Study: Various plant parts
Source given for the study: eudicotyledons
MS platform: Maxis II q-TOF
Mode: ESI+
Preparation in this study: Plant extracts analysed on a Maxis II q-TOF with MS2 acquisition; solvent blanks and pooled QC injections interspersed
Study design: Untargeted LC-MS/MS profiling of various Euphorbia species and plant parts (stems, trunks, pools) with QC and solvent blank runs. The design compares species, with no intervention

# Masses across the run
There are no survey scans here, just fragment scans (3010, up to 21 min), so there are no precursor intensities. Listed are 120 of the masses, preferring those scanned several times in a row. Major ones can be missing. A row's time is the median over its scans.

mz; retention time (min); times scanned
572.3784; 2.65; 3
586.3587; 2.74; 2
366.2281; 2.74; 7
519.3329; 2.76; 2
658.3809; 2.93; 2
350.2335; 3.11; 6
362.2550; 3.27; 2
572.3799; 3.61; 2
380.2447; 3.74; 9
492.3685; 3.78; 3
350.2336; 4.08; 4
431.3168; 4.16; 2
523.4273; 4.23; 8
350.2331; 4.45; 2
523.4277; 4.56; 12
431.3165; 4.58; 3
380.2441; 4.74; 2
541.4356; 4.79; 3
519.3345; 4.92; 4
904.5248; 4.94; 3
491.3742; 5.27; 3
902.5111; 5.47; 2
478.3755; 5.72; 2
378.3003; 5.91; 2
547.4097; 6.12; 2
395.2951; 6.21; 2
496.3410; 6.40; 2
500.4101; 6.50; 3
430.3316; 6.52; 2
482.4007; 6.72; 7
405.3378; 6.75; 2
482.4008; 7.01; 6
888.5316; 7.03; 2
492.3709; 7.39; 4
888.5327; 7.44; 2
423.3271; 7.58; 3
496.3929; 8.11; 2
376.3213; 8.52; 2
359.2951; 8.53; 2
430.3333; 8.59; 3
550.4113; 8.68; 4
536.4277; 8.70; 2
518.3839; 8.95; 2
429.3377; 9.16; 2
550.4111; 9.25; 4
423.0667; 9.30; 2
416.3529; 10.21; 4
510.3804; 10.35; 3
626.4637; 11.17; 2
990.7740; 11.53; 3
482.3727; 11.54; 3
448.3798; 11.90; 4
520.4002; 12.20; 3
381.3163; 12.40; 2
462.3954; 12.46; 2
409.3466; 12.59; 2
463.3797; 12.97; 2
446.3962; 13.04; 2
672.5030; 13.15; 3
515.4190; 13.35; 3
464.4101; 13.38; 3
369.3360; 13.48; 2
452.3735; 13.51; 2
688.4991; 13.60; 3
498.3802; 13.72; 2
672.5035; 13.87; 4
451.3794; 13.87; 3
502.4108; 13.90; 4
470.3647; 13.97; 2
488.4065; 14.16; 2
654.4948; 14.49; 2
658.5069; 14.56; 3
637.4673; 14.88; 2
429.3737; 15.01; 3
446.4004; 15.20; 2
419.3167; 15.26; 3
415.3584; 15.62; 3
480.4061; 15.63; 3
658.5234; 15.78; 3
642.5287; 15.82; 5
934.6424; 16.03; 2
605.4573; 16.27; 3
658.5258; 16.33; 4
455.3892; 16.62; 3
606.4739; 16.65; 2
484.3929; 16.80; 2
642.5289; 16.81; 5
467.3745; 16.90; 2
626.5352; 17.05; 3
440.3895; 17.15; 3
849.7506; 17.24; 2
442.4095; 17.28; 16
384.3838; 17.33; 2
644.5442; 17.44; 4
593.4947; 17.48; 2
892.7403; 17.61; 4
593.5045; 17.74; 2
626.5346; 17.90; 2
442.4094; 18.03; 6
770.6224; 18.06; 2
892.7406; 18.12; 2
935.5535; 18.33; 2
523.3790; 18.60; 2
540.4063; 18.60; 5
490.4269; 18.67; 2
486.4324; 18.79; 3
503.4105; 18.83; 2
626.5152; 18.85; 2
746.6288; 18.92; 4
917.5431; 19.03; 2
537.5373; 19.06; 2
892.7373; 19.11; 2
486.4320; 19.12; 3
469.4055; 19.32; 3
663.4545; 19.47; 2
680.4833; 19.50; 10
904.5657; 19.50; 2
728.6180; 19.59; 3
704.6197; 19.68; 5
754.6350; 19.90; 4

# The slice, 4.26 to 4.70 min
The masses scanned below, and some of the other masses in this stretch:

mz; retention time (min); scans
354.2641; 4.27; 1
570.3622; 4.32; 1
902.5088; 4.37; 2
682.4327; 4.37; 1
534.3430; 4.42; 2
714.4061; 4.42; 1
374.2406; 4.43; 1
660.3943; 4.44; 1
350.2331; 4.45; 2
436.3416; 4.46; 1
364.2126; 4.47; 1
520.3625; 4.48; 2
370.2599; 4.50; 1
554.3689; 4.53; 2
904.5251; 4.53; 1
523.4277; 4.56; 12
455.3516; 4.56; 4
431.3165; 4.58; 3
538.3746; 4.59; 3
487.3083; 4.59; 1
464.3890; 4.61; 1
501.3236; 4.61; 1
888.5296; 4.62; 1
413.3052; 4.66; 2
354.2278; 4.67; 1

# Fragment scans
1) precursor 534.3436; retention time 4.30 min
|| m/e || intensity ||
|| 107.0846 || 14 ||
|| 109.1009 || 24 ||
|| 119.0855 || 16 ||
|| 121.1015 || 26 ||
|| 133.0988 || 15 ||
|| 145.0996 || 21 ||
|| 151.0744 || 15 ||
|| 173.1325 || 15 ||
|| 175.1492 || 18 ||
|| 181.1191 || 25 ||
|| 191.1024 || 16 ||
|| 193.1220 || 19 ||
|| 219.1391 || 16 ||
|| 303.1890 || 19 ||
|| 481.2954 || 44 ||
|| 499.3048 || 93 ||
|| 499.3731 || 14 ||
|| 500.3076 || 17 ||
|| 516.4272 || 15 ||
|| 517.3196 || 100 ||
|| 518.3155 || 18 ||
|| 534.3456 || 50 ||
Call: Tentative composition C30H48NO7+.

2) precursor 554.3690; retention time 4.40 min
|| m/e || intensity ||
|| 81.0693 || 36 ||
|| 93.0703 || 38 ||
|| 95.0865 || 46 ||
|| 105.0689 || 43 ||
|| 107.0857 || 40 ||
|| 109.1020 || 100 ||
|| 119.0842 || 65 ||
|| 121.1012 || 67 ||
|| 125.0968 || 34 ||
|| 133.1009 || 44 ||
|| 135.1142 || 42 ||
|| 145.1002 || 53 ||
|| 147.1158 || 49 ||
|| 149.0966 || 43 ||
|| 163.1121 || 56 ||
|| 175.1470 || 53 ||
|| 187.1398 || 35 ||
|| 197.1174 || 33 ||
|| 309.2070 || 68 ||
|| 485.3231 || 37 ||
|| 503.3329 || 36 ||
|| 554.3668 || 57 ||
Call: Tentative composition C30H52NO8+.
Peak assignments:
- 81.0693 C6H9+
- 93.0703 C7H9+
- 107.0857 C8H11+
- 109.1020 C8H13+
- 125.0968 C8H13O+
- 145.1002 C11H13+
- 149.0966 C10H13O+
- 163.1121 C11H15O+
- 197.1174 C11H17O3+
- 309.2070 C18H29O4+
- 554.3668 precursor

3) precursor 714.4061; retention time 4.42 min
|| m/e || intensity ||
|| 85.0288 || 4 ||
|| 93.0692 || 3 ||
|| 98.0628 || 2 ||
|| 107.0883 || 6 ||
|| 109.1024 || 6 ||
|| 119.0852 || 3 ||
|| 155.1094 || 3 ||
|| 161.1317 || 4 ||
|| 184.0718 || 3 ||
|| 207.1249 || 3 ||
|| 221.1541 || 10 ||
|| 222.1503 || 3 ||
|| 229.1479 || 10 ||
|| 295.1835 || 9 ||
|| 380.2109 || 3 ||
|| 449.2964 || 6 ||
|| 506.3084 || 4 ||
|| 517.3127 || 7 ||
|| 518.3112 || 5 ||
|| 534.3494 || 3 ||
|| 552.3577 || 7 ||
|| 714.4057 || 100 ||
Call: Fragments with one fitting formula: 119.0852 C9H11+, 93.0692 C7H9+, 85.0288 C4H5O2+.

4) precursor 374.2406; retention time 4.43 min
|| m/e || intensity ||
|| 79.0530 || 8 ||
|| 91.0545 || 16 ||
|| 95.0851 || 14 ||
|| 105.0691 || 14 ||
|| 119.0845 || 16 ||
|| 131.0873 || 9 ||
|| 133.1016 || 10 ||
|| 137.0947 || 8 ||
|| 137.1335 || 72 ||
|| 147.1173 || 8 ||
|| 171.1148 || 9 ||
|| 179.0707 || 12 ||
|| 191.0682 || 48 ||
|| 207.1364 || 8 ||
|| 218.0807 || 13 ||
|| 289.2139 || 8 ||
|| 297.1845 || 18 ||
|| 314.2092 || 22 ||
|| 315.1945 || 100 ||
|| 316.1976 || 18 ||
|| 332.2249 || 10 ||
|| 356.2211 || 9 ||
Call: Fragments with one fitting formula: 105.0691 C8H9+, 95.0851 C7H11+, 91.0545 C7H7+.

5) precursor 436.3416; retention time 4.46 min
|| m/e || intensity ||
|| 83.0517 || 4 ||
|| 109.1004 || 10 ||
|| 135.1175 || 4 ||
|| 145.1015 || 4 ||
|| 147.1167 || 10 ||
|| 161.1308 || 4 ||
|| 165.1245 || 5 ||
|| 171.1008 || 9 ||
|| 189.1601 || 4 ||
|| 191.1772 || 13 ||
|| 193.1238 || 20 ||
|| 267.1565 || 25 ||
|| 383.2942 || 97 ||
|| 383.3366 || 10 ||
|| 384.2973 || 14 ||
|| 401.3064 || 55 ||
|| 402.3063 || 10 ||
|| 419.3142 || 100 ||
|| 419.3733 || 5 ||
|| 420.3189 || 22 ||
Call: Ion formula C26H46NO4+; adduct and structure open.
Peak assignments:
- 109.1004 C8H13+
- 145.1015 C11H13+
- 171.1008 C9H15O3+
- 383.2942 C26H39O2+ loss of 2 H2O + NH3
- 401.3064 C26H41O3+ loss of H2O + NH3
- 419.3142 C26H43O4+ loss of NH3

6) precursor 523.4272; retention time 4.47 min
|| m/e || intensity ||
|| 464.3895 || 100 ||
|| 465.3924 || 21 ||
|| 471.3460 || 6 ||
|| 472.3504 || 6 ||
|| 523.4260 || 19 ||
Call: Candidate ion formulas, none certain: C34H55N2O2+ 0.24.

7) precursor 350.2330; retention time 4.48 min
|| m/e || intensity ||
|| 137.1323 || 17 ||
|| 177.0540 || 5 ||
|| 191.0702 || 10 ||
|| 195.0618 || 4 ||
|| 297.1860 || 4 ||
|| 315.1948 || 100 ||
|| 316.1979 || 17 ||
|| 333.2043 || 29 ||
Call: Ion C20H32NO4+, likely [M+NH4]+ of C20H28O4; structure open.
Peak assignments:
- 137.1323 C10H17+
- 177.0540 C10H9O3+
- 191.0702 C11H11O3+
- 297.1860 C20H25O2+ loss of 2 H2O + NH3
- 315.1948 C20H27O3+ loss of H2O + NH3
- 333.2043 C20H29O4+ loss of NH3

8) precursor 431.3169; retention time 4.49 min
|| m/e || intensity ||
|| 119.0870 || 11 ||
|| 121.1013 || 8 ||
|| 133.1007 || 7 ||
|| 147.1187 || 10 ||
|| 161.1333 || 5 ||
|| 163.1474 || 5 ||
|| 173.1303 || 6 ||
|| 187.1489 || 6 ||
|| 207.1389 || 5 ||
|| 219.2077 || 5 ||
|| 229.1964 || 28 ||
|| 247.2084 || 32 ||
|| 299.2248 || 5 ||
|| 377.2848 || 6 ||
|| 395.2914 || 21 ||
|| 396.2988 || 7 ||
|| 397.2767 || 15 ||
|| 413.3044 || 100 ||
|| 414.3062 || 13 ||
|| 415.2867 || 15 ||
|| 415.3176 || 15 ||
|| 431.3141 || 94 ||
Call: Tentative composition C27H43O4+.

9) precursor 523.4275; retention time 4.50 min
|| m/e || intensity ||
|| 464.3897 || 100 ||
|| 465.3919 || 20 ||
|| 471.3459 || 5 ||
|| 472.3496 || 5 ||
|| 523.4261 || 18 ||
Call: Candidate ion formulas, none certain: C34H55N2O2+ 0.26.

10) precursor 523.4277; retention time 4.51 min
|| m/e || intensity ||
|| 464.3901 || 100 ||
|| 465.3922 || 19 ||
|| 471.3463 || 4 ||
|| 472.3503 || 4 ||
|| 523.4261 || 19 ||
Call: Candidate ion formulas, none certain: C34H55N2O2+ 0.18.

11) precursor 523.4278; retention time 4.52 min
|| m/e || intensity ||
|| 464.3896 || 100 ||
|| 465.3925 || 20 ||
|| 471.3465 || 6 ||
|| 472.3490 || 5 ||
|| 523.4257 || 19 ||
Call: Candidate ion formulas, none certain: C34H55N2O2+ 0.15.

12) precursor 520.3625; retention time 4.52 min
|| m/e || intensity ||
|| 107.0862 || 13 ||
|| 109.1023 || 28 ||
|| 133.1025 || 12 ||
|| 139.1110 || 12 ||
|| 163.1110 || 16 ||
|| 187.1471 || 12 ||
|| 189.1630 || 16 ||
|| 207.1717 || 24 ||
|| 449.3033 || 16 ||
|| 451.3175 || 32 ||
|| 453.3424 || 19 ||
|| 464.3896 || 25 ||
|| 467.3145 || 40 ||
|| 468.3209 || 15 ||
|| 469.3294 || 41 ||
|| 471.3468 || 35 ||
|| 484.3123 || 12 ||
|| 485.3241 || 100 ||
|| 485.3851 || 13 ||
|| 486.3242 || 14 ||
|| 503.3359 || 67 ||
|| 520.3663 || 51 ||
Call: Ion C30H50NO6+, likely [M+NH4]+ of C30H46O6; structure open.
Peak assignments:
- 107.0862 C8H11+
- 139.1110 C9H15O+
- 163.1110 C11H15O+
- 187.1471 C14H19+
- 189.1630 C14H21+
- 449.3033 C30H41O3+
- 453.3424 C26H47NO5+•
- 467.3145 C30H43O4+ loss of 2 H2O + NH3
- 468.3209 C30H44O4+•
- 485.3241 C30H45O5+ loss of H2O + NH3
- 503.3359 C30H47O6+ loss of NH3
- 520.3663 precursor

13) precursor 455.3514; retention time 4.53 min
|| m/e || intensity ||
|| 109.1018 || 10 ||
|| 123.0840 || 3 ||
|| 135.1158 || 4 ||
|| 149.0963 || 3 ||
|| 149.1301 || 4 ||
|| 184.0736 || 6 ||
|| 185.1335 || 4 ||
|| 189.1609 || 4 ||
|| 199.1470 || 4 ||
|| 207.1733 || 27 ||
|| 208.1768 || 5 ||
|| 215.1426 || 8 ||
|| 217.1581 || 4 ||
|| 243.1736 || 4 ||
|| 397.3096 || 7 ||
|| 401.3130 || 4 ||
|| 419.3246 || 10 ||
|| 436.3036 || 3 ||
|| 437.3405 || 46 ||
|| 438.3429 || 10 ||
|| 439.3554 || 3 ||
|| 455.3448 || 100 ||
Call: Mass differences fit H2O to 437.3405. Candidate ion formulas, none certain: C30H47O3+ 0.92. Assuming C30H47O3+: assigned ions: 437.3405 C30H45O2+, 397.3096 C27H41O2+, 243.1736 C17H23O+, 217.1581 C15H21O+, 215.1426 C15H19O+, 207.1733 C14H23O+, 199.1470 C15H19+, 185.1335 C14H17+, 149.0963 C10H13O+, 109.1018 C8H13+.

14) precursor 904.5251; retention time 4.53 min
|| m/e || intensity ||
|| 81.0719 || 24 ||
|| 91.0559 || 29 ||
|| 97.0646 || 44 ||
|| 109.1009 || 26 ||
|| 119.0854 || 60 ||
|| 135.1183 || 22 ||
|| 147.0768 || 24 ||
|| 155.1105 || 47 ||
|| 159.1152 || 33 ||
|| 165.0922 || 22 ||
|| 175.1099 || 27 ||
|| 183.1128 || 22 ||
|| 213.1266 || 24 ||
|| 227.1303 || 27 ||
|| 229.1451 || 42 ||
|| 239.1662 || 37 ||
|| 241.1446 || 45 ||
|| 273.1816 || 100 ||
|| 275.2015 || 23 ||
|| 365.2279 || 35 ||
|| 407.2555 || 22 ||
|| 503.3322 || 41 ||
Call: Fragments with one fitting formula: 119.0854 C9H11+, 109.1009 C8H13+.

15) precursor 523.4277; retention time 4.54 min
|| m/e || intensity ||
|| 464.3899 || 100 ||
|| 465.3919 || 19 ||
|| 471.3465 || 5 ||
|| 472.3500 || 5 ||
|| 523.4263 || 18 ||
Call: Candidate ion formulas, none certain: C34H55N2O2+ 0.16.

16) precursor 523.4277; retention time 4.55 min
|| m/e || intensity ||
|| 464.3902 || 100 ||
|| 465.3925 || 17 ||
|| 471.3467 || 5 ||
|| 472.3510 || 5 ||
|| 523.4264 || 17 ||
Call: Candidate ion formulas, none certain: C34H55N2O2+ 0.11.

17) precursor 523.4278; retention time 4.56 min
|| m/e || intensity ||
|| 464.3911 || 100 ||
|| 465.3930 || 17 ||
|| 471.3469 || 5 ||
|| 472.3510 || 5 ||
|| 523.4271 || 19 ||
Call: Candidate ion formulas, none certain: C34H55N2O2+ 0.14.

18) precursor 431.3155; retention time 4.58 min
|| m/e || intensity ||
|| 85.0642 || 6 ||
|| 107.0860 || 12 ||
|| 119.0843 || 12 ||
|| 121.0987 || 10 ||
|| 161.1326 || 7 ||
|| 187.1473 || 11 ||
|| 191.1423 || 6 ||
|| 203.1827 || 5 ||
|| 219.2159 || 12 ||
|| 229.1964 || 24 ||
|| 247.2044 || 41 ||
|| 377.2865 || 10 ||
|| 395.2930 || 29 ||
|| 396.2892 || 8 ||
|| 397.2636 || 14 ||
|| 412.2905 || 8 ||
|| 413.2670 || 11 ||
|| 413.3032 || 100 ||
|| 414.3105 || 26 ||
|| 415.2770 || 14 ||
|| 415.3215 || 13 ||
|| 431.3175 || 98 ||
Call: Ion formula C27H43O4+; adduct and structure open.
Peak assignments:
- 85.0642 C5H9O+
- 107.0860 C8H11+
- 187.1473 C14H19+
- 191.1423 C13H19O+
- 247.2044 C17H27O+
- 395.2930 C27H39O2+ loss of 2 H2O
- 413.3032 C27H41O3+ loss of H2O
- 414.3105 C27H42O3+•
- 431.3175 precursor

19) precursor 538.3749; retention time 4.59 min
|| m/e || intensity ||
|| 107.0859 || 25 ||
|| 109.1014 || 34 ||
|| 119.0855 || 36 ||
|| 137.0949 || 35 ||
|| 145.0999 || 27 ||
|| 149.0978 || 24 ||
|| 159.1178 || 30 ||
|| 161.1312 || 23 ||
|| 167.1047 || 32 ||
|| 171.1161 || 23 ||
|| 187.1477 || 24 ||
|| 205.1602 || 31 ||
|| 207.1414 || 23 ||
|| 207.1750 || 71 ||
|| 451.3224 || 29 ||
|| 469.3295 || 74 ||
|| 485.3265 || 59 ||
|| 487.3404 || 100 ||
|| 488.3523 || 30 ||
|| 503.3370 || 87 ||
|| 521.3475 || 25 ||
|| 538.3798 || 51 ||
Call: Mass differences fit NH3 to 521.3475, H2O + NH3 to 503.3370. Fragments with one fitting formula: 171.1161 C13H15+, 119.0855 C9H11+, 109.1014 C8H13+, 107.0859 C8H11+.

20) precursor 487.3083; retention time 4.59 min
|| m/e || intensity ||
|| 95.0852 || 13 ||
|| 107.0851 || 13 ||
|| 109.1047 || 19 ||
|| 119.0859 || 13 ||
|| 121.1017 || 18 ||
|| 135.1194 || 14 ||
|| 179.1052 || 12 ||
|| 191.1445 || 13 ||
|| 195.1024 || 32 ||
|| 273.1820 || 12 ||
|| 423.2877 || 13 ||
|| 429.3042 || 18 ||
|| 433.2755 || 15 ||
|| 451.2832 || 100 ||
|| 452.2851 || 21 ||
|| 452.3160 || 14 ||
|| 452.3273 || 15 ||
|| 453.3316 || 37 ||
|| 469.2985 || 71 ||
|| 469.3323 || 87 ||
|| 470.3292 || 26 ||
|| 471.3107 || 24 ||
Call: Mass differences fit H2O to 469.2985, 3 H2O to 433.2755. Fragments with one fitting formula: 119.0859 C9H11+, 107.0851 C8H11+, 95.0852 C7H11+.

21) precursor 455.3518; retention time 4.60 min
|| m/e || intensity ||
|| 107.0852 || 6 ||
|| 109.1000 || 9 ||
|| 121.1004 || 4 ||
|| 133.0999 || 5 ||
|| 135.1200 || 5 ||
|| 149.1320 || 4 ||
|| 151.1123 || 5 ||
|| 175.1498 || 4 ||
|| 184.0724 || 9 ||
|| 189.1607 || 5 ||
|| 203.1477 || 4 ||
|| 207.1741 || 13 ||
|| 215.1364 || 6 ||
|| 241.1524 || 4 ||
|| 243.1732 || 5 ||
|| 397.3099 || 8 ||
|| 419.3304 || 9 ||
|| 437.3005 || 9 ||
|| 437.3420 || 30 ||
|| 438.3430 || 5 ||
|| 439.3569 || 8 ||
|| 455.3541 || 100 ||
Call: Mass differences fit H2O to 437.3420, 2 H2O to 419.3304. Fragments with one fitting formula: 151.1123 C10H15O+, 107.0852 C8H11+.

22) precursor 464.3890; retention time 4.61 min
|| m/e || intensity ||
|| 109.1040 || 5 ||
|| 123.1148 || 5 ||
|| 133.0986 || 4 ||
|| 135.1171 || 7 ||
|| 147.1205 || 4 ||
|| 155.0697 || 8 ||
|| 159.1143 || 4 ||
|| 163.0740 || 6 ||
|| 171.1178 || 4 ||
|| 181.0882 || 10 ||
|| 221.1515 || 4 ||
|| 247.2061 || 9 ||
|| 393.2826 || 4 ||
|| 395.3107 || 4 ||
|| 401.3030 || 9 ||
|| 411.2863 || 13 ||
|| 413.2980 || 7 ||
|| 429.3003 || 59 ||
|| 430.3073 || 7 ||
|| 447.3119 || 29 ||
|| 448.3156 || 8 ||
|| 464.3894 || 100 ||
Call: No annotation.

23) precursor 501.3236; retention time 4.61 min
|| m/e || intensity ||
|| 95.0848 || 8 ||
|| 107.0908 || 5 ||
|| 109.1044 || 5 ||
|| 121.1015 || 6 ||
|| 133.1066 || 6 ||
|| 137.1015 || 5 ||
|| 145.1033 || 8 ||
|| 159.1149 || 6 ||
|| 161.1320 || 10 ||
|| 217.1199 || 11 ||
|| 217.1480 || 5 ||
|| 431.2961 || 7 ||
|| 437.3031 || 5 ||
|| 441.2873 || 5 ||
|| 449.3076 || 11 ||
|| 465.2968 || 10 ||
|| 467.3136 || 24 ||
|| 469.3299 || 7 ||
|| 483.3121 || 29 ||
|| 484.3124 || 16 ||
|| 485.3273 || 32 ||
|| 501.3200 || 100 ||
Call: Ion formula C30H45O6+; adduct and structure open. A better scan would help confirm this.

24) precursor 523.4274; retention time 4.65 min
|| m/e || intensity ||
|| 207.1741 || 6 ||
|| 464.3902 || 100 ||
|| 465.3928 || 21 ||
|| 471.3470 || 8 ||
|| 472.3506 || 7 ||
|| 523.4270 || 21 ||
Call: Candidate ion formulas, none certain: C34H55N2O2+ 0.25.

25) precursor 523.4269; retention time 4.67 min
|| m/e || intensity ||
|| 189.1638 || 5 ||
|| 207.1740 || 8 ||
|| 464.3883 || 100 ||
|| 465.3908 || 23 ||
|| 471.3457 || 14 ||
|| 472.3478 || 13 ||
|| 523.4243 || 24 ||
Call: Candidate ion formulas, none certain: C34H55N2O2+ 0.19.

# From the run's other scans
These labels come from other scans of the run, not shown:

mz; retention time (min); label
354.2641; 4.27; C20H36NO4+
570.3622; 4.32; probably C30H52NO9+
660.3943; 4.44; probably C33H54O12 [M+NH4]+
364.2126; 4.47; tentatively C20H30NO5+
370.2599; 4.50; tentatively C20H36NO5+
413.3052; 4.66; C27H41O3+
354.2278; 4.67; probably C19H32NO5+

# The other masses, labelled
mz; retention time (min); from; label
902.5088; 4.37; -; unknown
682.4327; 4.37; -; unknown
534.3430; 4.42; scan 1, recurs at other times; tentatively C30H48NO7+ (perhaps background, or a peak's tail)
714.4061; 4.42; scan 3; unknown
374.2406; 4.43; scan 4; unknown
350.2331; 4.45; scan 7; probably C20H28O4 [M+NH4]+
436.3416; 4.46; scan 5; C26H46NO4+
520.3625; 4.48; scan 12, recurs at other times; probably C30H46O6 [M+NH4]+ (perhaps background, or a peak's tail)
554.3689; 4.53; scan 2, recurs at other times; tentatively C30H52NO8+ (perhaps background, or a peak's tail)
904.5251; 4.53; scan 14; unknown
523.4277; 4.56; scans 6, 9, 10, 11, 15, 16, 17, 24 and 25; unknown
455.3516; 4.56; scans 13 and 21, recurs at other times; unknown (perhaps background, or a peak's tail)
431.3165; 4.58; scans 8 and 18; tentatively C27H43O4+
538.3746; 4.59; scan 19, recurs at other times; unknown (perhaps background, or a peak's tail)
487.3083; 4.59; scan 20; unknown
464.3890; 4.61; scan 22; unknown
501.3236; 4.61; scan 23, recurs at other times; probably C30H45O6+ (perhaps background, or a peak's tail)
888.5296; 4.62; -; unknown